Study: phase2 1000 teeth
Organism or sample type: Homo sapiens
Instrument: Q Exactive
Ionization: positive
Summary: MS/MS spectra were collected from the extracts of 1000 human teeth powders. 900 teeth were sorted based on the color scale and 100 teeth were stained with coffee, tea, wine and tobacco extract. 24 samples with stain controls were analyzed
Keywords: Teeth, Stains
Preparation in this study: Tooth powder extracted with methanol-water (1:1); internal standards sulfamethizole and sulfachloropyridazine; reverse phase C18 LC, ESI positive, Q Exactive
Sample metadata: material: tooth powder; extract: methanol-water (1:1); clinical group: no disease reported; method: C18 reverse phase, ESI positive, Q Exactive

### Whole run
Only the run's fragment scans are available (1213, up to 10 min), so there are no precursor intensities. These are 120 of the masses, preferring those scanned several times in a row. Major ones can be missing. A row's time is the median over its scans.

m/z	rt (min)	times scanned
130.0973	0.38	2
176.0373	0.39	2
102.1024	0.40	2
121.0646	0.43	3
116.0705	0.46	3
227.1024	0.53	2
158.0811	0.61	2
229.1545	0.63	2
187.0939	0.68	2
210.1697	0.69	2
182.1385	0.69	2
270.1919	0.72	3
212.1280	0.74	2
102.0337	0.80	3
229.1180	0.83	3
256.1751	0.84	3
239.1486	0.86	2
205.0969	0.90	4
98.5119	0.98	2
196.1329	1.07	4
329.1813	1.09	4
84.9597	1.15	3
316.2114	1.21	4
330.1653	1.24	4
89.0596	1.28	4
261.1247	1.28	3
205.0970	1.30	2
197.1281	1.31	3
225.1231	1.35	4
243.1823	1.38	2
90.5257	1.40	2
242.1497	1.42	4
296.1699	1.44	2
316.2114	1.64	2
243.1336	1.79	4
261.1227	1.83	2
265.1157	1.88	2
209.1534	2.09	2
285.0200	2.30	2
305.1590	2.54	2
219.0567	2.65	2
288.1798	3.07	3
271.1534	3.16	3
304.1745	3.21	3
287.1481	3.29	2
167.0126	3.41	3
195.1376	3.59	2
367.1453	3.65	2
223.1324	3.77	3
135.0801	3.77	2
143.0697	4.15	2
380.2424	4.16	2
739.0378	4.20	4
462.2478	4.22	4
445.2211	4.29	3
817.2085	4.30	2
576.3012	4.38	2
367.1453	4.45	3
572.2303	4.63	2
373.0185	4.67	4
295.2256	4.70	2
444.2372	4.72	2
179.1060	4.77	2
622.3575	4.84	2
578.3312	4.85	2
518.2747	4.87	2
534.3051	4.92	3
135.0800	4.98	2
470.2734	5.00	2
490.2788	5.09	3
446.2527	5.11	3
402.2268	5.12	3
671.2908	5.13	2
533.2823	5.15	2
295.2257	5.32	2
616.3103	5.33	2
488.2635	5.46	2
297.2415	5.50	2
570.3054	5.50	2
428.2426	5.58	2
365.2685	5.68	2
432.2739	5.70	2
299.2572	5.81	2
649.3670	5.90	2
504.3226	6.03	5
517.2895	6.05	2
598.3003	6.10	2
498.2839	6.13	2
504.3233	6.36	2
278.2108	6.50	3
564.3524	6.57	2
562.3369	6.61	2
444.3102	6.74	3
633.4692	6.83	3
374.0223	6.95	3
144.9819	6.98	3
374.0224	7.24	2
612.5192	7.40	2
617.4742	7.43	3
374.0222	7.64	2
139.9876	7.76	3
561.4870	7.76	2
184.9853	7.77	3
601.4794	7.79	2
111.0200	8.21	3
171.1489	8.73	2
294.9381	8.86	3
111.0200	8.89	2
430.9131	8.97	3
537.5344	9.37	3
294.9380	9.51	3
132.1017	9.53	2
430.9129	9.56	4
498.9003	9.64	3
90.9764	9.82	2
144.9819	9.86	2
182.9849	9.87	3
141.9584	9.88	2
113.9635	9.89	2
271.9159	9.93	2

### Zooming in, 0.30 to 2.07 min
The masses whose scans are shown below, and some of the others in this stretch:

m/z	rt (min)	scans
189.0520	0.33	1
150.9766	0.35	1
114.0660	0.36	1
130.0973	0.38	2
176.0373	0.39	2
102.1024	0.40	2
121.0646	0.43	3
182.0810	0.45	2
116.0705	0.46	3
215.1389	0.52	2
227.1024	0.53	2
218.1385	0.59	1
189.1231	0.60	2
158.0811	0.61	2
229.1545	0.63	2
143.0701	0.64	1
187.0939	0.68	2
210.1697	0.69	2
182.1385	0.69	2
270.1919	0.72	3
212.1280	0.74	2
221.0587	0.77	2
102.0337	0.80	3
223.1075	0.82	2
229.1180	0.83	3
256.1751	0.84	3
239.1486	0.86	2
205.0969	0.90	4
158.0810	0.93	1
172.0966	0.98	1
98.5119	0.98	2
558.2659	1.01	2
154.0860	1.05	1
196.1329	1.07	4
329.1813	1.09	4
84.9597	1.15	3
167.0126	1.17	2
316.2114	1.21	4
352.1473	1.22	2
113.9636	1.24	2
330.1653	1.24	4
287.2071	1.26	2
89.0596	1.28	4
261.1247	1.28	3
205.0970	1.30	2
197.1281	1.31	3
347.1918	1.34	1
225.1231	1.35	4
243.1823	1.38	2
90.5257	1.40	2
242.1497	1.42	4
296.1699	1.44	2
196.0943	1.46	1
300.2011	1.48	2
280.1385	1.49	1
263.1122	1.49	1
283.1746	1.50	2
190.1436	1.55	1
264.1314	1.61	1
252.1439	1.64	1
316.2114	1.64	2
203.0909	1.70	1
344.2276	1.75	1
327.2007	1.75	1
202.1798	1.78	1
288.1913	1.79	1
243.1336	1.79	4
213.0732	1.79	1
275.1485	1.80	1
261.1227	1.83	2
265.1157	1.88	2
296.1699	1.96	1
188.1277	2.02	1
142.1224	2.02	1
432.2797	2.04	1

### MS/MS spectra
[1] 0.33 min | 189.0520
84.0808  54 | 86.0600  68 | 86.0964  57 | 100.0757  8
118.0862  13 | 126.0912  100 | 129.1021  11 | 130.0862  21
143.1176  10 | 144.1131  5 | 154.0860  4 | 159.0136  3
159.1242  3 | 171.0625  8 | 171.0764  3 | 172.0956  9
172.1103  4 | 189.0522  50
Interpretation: By mass alone: 100.0757 C5H10NO+, 86.0600 C4H8NO+, 84.0808 C5H10N+. Often a marker: 84.0808 (lysine or pipecolate immonium); isomers are possible.

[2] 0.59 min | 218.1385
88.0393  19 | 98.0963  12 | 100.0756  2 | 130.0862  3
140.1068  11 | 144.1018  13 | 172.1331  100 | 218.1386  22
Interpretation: The ion is C10H20NO4+. Likely class: Carboxylic acids and derivatives. This scan alone may not settle the call.
Assigned peaks:
218.1386 = precursor
172.1331 = C9H18NO2+ loss of CH2O2
144.1018 = C7H14NO2+ loss of C3H6O2
140.1068 = C8H14NO+ loss of C2H6O3
98.0963 = C6H12N+
88.0393 = C3H6NO2+

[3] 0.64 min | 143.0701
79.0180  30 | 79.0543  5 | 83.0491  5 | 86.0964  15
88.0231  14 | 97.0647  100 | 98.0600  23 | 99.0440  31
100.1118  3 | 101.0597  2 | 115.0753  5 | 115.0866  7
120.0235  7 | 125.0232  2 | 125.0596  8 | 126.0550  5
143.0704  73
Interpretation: Precursor loses CH2O2 to 97.0647. By mass alone: 125.0596 C7H9O2+, 115.0753 C6H11O2+, 99.0440 C5H7O2+, 98.0600 C5H8NO+, 97.0647 C6H9O+, 83.0491 C5H7O+.

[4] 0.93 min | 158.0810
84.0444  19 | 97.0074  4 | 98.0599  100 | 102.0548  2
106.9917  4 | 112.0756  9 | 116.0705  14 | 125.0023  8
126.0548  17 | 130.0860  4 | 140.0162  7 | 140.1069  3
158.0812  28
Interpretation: Level 3: related to the [M+H]+ ion of N-acetyl-dl-glutamic acid, CC(=O)NC(CCC(=O)O)C(=O)O, with -O2 (-31.9898 Da). Formula C7H11NO3, [M+H]+. The link is tentative.
Assigned peaks:
158.0812 = precursor
130.0860 = C6H12NO2+ loss of CO
126.0548 = C6H8NO2+ loss of CH4O
116.0705 = C5H10NO2+ loss of C2H2O
112.0756 = C6H10NO+ loss of CH2O2
102.0548 = C4H8NO2+ loss of C3H4O
98.0599 = C5H8NO+ loss of C2H4O2
84.0444 = C4H6NO+ loss of C3H6O2

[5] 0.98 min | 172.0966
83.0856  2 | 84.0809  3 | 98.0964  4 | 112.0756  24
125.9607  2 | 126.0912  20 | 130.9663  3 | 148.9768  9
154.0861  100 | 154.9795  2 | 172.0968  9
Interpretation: C8H14NO3+; most likely C8H13NO3 as [M+H]+. No structure assigned.
Assigned peaks:
172.0968 = precursor
154.0861 = C8H12NO2+ loss of H2O
126.0912 = C7H12NO+ loss of CH2O2
112.0756 = C6H10NO+ loss of C2H4O2
98.0964 = C6H12N+ loss of C2H2O3

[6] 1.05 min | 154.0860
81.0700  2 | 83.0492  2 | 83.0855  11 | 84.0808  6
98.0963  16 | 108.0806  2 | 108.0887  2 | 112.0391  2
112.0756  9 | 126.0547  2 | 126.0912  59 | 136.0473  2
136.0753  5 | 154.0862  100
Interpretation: Elutes with scan 5, and together they fit one molecule, C8H13NO3, as [M+H]+ there and [M+H-H2O]+ here. So this ion is probably C8H12NO2+.
Assigned peaks:
154.0862 = precursor
136.0753 = C8H10NO+ loss of H2O
126.0912 = C7H12NO+ loss of CO
112.0756 = C6H10NO+ loss of C2H2O
108.0806 = C7H10N+ loss of CH2O2
98.0963 = C6H12N+ loss of C2O2
84.0808 = C5H10N+ loss of C3H2O2
83.0492 = C5H7O+ loss of C3H5NO
81.0700 = C6H9+ loss of C2H3NO2

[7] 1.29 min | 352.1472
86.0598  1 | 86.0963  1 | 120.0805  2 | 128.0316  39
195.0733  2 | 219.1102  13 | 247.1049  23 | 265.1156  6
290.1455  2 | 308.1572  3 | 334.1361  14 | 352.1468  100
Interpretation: C14H23N3NaO6+; most likely C14H23N3O6 as [M+Na]+. No structure assigned.
Assigned peaks:
352.1468 = precursor
334.1361 = C14H21N3NaO5+ loss of H2O
308.1572 = C13H23N3NaO4+ loss of CO2
265.1156 = C11H18N2NaO4+ loss of C3H5NO2
247.1049 = C11H16N2NaO3+
219.1102 = C10H16N2NaO2+
195.0733 = C7H12N2NaO3+
128.0316 = C3H7NNaO3+
120.0805 = C8H10N+

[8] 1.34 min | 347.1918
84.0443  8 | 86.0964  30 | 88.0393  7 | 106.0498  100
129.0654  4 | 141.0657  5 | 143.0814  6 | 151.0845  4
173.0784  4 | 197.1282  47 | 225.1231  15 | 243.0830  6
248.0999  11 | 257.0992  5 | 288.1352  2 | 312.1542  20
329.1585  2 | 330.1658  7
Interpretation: C14H27N4O6+; most likely C14H23N3O6 as [M+NH4]+. No structure assigned.
Assigned peaks:
330.1658 = C14H24N3O6+ loss of NH3
312.1542 = C14H22N3O5+ loss of H2O + NH3
225.1231 = C11H17N2O3+
197.1282 = C10H17N2O2+
143.0814 = C6H11N2O2+
141.0657 = C6H9N2O2+
129.0654 = C5H9N2O2+
106.0498 = C3H8NO3+
88.0393 = C3H6NO2+
86.0964 = C5H12N+
84.0443 = C4H6NO+
Structure candidates, most likely first:
Gln-Ile-Ser, CCC(C)C(NC(=O)C(N)CCC(N)=O)C(=O)NC(CO)C(=O)O as [M+H]+ (5%)
Gln-Leu-Ser, CC(C)CC(NC(=O)C(N)CCC(N)=O)C(=O)NC(CO)C(=O)O as [M+H]+ (5%)
CC(C)CC(NC(=O)C1CCC(=O)N1)C(=O)NC(CO)C(=O)O as [M+NH4]+ (in silico) (4%)
not listed (86%)

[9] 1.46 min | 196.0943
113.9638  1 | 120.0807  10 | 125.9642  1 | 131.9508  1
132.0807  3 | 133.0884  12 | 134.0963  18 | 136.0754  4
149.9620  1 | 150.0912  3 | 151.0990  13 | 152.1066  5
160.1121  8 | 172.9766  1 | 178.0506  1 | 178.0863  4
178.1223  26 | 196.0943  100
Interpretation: Best ion formula, uncertain: C8H15NNaO3+. This ion alone may not settle the call.

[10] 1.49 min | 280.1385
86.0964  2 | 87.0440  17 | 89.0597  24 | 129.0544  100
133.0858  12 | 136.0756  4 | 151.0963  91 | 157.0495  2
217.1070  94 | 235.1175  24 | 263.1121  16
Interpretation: Best ion formula, uncertain: C11H22NO7+.
Assigned peaks:
263.1121 = C11H19O7+ loss of NH3
235.1175 = C10H19O6+ loss of CH3NO
217.1070 = C10H17O5+ loss of CH5NO2
151.0963 = C6H15O4+
133.0858 = C6H13O3+
129.0544 = C6H9O3+
89.0597 = C4H9O2+
87.0440 = C4H7O2+

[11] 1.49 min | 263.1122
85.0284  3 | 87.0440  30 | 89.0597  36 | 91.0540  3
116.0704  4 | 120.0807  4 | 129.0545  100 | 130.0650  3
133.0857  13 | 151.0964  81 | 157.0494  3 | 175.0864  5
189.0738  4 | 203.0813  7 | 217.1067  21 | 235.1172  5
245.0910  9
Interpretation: The ion is C11H19O7+.
Assigned peaks:
235.1172 = C10H19O6+ loss of CO
217.1067 = C10H17O5+ loss of CH2O2
151.0964 = C6H15O4+
133.0857 = C6H13O3+
129.0545 = C6H9O3+
89.0597 = C4H9O2+
87.0440 = C4H7O2+
Structure candidates for C11H18O7 [M+H]+, most likely first:
O=C1CCC(O)C(=O)OCCOCCOCCO1 (in silico) (8%)
CC(=COCCOCCOCCO)C(=O)OC=O (4%)
1,4,7,10,13-pentaoxacyclohexadecane-14,16-dione, O=C1CC(=O)OCCOCCOCCOCCO1 (3%)
not listed (85%)

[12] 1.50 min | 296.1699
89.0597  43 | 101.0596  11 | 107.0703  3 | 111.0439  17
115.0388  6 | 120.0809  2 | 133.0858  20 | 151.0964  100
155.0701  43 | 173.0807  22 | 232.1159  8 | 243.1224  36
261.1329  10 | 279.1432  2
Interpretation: C12H26NO7+; most likely C12H22O7 as [M+NH4]+. No structure assigned.
Assigned peaks:
261.1329 = C12H21O6+ loss of H2O + NH3
243.1224 = C12H19O5+ loss of 2 H2O + NH3
155.0701 = C8H11O3+
151.0964 = C6H15O4+
133.0858 = C6H13O3+
115.0388 = C5H7O3+
111.0439 = C6H7O2+
101.0596 = C5H9O2+
89.0597 = C4H9O2+

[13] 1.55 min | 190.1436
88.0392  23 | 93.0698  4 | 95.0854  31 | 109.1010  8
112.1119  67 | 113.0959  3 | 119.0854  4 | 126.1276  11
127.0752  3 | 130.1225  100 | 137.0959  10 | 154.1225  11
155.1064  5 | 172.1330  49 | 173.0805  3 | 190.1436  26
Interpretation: C9H20NO3+; most likely C9H19NO3 as [M+H]+. No structure assigned. Likely class: Carboxylic acids and derivatives.
Assigned peaks:
190.1436 = precursor
172.1330 = C9H18NO2+ loss of H2O
155.1064 = C9H15O2+ loss of H2O + NH3
154.1225 = C9H16NO+ loss of 2 H2O
137.0959 = C9H13O+ loss of 2 H2O + NH3
130.1225 = C7H16NO+ loss of C2H4O2
126.1276 = C8H16N+ loss of CH2O2 + H2O
119.0854 = C9H11+
112.1119 = C7H14N+ loss of C2H6O3
109.1010 = C8H13+
95.0854 = C7H11+
88.0392 = C3H6NO2+
Structure candidates for C9H19NO3 [M+H]+, most likely first:
CCCCCC(O)C(N)CC(=O)O (in silico) (19%)
CCCCC(O)CC(N)CC(=O)O (in silico) (3%)
not listed (78%)

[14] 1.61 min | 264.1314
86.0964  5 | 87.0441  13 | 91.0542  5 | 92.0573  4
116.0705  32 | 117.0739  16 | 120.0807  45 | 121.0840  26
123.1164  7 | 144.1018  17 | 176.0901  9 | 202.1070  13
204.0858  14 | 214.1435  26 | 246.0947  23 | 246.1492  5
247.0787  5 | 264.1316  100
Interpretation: The ion is C11H19N3NaO3+. Likely class: Carboxylic acids and derivatives. This ion alone may not settle the call.
Assigned peaks:
264.1316 = precursor
204.0858 = C9H13N2NaO2+•
202.1070 = C10H15N2NaO+•
144.1018 = C7H14NO2+
123.1164 = C9H15+
120.0807 = C8H10N+
116.0705 = C5H10NO2+
91.0542 = C7H7+
87.0441 = C4H7O2+
86.0964 = C5H12N+

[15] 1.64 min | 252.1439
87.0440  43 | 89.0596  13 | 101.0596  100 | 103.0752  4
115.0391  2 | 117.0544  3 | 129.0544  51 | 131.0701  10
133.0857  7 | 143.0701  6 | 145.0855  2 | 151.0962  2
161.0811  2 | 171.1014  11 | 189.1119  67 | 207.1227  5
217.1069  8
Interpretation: The ion is C10H22NO6+.
Assigned peaks:
217.1069 = C10H17O5+ loss of H2O + NH3
207.1227 = C9H19O5+ loss of CH3NO
189.1119 = C9H17O4+ loss of CH5NO2
171.1014 = C9H15O3+
143.0701 = C7H11O3+
133.0857 = C6H13O3+
131.0701 = C6H11O3+
129.0544 = C6H9O3+
103.0752 = C5H11O2+
101.0596 = C5H9O2+
89.0596 = C4H9O2+
87.0440 = C4H7O2+

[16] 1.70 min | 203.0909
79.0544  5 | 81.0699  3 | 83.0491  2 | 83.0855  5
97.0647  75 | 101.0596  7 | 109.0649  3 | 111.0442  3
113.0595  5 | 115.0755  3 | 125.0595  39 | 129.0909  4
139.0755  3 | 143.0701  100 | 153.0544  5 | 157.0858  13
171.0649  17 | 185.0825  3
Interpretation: C9H15O5+; most likely C9H14O5 as [M+H]+. No structure assigned.
Assigned peaks:
171.0649 = C8H11O4+ loss of CH4O
157.0858 = C8H13O3+ loss of CH2O2
153.0544 = C8H9O3+
143.0701 = C7H11O3+ loss of C2H4O2
129.0909 = C7H13O2+ loss of C2H2O3
125.0595 = C7H9O2+ loss of C2H6O3
113.0595 = C6H9O2+ loss of C3H6O3
101.0596 = C5H9O2+
97.0647 = C6H9O+
83.0855 = C6H11+
79.0544 = C6H7+

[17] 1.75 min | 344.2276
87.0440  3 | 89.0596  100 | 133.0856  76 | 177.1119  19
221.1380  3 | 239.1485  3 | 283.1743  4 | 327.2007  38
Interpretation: C14H30O8, seen as [M+NH4]+; assigned to heptaethylene glycol, OCCOCCOCCOCCOCCOCCOCCO. Likely class: Organooxygen compounds.
Assigned peaks:
327.2007 = C14H31O8+ loss of NH3
177.1119 = C8H17O4+ from *CCOCCOCCOCCO
133.0856 = C6H13O3+ from *CCOCCOCCO
89.0596 = C4H9O2+ from *CCOCCO
Structure candidates for C14H30O8 [M+NH4]+, most likely first:
heptaethylene glycol, OCCOCCOCCOCCOCCOCCOCCO (96%)
not listed (4%)

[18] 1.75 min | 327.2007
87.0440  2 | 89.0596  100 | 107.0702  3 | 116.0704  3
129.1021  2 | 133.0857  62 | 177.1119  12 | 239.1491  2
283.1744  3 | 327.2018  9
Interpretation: Appears at about the same time as scan 17, and together they fit one molecule, C14H30O8, as [M+NH4]+ there and [M+H]+ here. That would make the ion C14H31O8+.
Assigned peaks:
327.2018 = precursor
177.1119 = C8H17O4+
133.0857 = C6H13O3+
89.0596 = C4H9O2+

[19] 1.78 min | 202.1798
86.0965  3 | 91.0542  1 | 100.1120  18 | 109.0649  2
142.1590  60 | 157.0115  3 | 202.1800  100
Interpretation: C11H24NO2+; most likely C11H23NO2 as [M+H]+. No structure assigned. Likely class: Carboxylic acids and derivatives.
Assigned peaks:
202.1800 = precursor
142.1590 = C9H20N+ loss of C2H4O2
100.1120 = C6H14N+
86.0965 = C5H12N+

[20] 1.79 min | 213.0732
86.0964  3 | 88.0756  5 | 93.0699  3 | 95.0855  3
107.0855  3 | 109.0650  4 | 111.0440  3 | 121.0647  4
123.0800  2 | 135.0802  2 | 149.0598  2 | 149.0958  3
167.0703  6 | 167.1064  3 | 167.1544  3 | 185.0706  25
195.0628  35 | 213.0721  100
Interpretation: C8H14NaO5+; most likely C8H14O5 as [M+Na]+. No structure assigned.
Assigned peaks:
213.0721 = precursor
195.0628 = C8H12NaO4+ loss of H2O
121.0647 = C8H9O+
111.0440 = C6H7O2+
109.0650 = C7H9O+
95.0855 = C7H11+
93.0699 = C7H9+

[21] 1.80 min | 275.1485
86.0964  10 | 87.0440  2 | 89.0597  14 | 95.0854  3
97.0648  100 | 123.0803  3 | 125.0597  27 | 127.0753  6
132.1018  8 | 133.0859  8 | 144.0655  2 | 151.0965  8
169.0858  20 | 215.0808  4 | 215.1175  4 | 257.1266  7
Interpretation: By mass alone: 133.0859 C6H13O3+, 132.1018 C6H14NO2+, 127.0753 C7H11O2+, 125.0597 C7H9O2+, 97.0648 C6H9O+, 89.0597 C4H9O2+, 86.0964 C5H12N+.

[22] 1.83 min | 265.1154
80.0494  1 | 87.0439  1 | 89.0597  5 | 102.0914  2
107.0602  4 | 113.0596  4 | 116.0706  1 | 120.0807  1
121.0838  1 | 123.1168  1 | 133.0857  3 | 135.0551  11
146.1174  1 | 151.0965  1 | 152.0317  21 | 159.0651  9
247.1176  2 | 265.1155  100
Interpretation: The ion is C11H18N2NaO4+. This ion alone may not settle the call.
Assigned peaks:
265.1155 = precursor
159.0651 = C7H11O4+
152.0317 = C5H7NNaO3+
151.0965 = C6H15O4+
135.0551 = C7H7N2O+
133.0857 = C6H13O3+
120.0807 = C8H10N+
116.0706 = C5H10NO2+
113.0596 = C6H9O2+
107.0602 = C6H7N2+
102.0914 = C5H12NO+
89.0597 = C4H9O2+
80.0494 = C5H6N+

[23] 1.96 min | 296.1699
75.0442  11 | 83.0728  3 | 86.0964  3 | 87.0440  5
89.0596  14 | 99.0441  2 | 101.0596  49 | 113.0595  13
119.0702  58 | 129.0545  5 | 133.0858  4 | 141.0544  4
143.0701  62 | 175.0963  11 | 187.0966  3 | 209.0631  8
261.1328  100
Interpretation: C12H26NO7+; most likely C12H22O7 as [M+NH4]+. No structure assigned.
Assigned peaks:
261.1328 = C12H21O6+ loss of H2O + NH3
175.0963 = C8H15O4+
143.0701 = C7H11O3+
133.0858 = C6H13O3+
129.0545 = C6H9O3+
119.0702 = C5H11O3+
113.0595 = C6H9O2+
101.0596 = C5H9O2+
89.0596 = C4H9O2+
87.0440 = C4H7O2+
75.0442 = C3H7O2+

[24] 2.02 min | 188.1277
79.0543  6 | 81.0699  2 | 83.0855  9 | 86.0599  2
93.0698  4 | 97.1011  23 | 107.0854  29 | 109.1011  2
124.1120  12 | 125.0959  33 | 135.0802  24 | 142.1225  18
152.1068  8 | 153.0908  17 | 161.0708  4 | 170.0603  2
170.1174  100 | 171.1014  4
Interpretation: [M+H]+ of C9H17NO3; best candidate, uncertain: 9-amino-9-oxononanoic acid, NC(=O)CCCCCCCC(=O)O. Likely class: Fatty Acyls.
Assigned peaks:
170.1174 = C9H16NO2+ loss of H2O
153.0908 = C9H13O2+ loss of H2O + NH3
152.1068 = C9H14NO+ loss of 2 H2O
142.1225 = C8H16NO+ loss of CH2O2
135.0802 = C9H11O+ loss of 2 H2O + NH3
125.0959 = C8H13O+ loss of CH5NO2
124.1120 = C8H14N+ loss of CH2O2 + H2O
107.0854 = C8H11+
97.1011 = C7H13+ loss of C2H5NO3
83.0855 = C6H11+
79.0543 = C6H7+
Structure candidates for C9H17NO3 [M+H]+, most likely first:
9-amino-9-oxononanoic acid, NC(=O)CCCCCCCC(=O)O (53%)
8-amino-7-oxononanoic acid, CC(N)C(=O)CCCCCC(=O)O (7%)
8-amino-2-methyl-8-oxooctanoic acid, CC(CCCCCC(N)=O)C(=O)O (5%)
not listed (35%)

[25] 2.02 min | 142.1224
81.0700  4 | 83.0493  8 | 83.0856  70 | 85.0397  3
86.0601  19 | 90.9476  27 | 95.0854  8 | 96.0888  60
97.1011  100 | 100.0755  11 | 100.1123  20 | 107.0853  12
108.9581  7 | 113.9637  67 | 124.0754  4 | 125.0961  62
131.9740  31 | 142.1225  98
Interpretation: Best ion formula, uncertain: C8H16NO+.
Assigned peaks:
142.1225 = precursor
125.0961 = C8H13O+ loss of NH3
107.0853 = C8H11+ loss of H2O + NH3
100.1123 = C6H14N+ loss of C2H2O
100.0755 = C5H10NO+ loss of C3H6
97.1011 = C7H13+ loss of CH3NO
95.0854 = C7H11+ loss of CH5NO
86.0601 = C4H8NO+ loss of C4H8
83.0856 = C6H11+ loss of C2H5NO
83.0493 = C5H7O+ loss of C3H9N

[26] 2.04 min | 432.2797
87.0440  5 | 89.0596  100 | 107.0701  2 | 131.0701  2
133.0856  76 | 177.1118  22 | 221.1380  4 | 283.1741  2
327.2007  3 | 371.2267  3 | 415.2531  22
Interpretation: [M+NH4]+ of C18H38O10, probably Nonaethylene glycol, OCCOCCOCCOCCOCCOCCOCCOCCOCCO. Likely class: Organooxygen compounds.
Assigned peaks:
415.2531 = C18H39O10+ loss of NH3
177.1118 = C8H17O4+ from *CCOCCOCCOCCO
133.0856 = C6H13O3+ from *CCOCCOCCO
89.0596 = C4H9O2+ from *CCOCCO
87.0440 = C4H7O2+
Structure candidates for C18H38O10 [M+NH4]+, most likely first:
Nonaethylene glycol, OCCOCCOCCOCCOCCOCCOCCOCCOCCO (88%)
not listed (12%)

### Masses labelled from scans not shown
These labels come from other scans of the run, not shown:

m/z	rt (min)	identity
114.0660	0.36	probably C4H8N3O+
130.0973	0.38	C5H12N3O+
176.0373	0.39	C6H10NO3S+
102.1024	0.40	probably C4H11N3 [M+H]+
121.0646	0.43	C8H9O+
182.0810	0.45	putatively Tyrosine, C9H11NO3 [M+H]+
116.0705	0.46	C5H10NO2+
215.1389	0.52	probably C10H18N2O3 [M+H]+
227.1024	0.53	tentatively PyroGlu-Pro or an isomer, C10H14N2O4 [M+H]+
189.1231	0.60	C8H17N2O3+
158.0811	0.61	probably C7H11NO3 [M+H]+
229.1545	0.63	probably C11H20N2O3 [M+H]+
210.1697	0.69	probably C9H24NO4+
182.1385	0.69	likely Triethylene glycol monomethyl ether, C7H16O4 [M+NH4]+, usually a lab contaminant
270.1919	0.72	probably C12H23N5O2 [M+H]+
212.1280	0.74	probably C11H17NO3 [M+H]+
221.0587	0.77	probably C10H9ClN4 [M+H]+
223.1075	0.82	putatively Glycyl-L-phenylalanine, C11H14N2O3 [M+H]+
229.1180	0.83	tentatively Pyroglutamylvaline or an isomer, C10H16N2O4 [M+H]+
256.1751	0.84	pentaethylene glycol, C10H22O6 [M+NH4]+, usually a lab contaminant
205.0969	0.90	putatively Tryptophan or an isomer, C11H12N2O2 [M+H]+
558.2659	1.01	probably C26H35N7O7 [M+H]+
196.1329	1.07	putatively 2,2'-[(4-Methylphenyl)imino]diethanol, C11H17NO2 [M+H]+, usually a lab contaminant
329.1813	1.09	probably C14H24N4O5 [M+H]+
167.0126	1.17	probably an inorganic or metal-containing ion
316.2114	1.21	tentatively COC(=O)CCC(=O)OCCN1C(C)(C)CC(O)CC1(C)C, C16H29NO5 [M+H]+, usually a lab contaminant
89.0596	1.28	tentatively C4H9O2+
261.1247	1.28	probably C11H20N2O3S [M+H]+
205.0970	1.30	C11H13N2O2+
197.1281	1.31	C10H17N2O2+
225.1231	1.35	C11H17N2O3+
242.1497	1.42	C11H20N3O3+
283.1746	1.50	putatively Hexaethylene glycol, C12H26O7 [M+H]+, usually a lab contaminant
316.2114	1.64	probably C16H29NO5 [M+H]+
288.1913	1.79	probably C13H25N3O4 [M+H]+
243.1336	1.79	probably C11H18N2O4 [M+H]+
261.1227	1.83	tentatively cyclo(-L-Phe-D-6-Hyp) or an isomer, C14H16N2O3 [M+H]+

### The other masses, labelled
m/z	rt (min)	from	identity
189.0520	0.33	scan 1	unknown
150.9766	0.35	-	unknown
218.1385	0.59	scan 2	probably C10H20NO4+
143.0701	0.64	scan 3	unknown
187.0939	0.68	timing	probably [M+Na]+ of the molecule that gives 182.1385 (likely Triethylene glycol monomethyl ether), usually a lab contaminant
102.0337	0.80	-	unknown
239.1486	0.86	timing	probably [M+H]+ of the molecule that gives 256.1751 (pentaethylene glycol), usually a lab contaminant
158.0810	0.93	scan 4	probably C7H11NO3 [M+H]+
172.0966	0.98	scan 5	probably C8H13NO3 [M+H]+
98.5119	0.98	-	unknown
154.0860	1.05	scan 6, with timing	probably [M+H-H2O]+ of the molecule that gives 172.0966 (C8H13NO3)
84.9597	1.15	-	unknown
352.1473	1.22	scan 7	probably C14H23N3O6 [M+Na]+
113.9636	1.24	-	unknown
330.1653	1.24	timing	probably [M+H]+ of the molecule that gives 352.1473 (C14H23N3O6)
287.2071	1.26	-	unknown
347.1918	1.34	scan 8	probably C14H23N3O6 [M+NH4]+
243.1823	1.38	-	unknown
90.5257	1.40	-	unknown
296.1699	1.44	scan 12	probably C12H22O7 [M+NH4]+
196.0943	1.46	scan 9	tentatively C8H15NNaO3+
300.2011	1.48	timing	probably [M+NH4]+ of the molecule that gives 283.1746 (putatively Hexaethylene glycol), usually a lab contaminant
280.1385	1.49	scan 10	tentatively C11H22NO7+
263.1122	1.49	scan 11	C11H19O7+
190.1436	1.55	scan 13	probably C9H19NO3 [M+H]+
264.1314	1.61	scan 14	probably C11H19N3NaO3+
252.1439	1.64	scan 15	C10H22NO6+
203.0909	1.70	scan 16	probably C9H14O5 [M+H]+
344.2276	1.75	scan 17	heptaethylene glycol, C14H30O8 [M+NH4]+, usually a lab contaminant
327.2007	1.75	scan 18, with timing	probably [M+H]+ of the molecule that gives 344.2276 (heptaethylene glycol), usually a lab contaminant
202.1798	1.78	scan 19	probably C11H23NO2 [M+H]+
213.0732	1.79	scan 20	probably C8H14O5 [M+Na]+
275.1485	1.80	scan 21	unknown
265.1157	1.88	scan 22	probably C11H18N2NaO4+
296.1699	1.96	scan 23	probably C12H22O7 [M+NH4]+
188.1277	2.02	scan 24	tentatively 9-amino-9-oxononanoic acid, C9H17NO3 [M+H]+
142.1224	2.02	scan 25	tentatively C8H16NO+
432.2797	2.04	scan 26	likely Nonaethylene glycol, C18H38O10 [M+NH4]+, usually a lab contaminant

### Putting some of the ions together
- At 0.69 min, 2 masses probably come from one molecule, likely Triethylene glycol monomethyl ether (C7H16O4), usually a lab contaminant: 182.1385 [M+NH4]+ and 187.0939 [M+Na]+.
- At 0.84 min, 2 masses probably come from one molecule, pentaethylene glycol (C10H22O6), usually a lab contaminant: 256.1751 [M+NH4]+ and 239.1486 [M+H]+.
- At 0.98 min, 2 masses probably come from one molecule, C8H13NO3: 172.0966 [M+H]+ and 154.0860 [M+H-H2O]+.
- At 1.22 min, 2 masses probably come from one molecule, C14H23N3O6: 352.1473 [M+Na]+ and 330.1653 [M+H]+.
- At 1.50 min, 2 masses probably come from one molecule, putatively Hexaethylene glycol (C12H26O7), usually a lab contaminant: 283.1746 [M+H]+ and 300.2011 [M+NH4]+.
- At 1.75 min, 2 masses probably come from one molecule, heptaethylene glycol (C14H30O8), usually a lab contaminant: 344.2276 [M+NH4]+ and 327.2007 [M+H]+.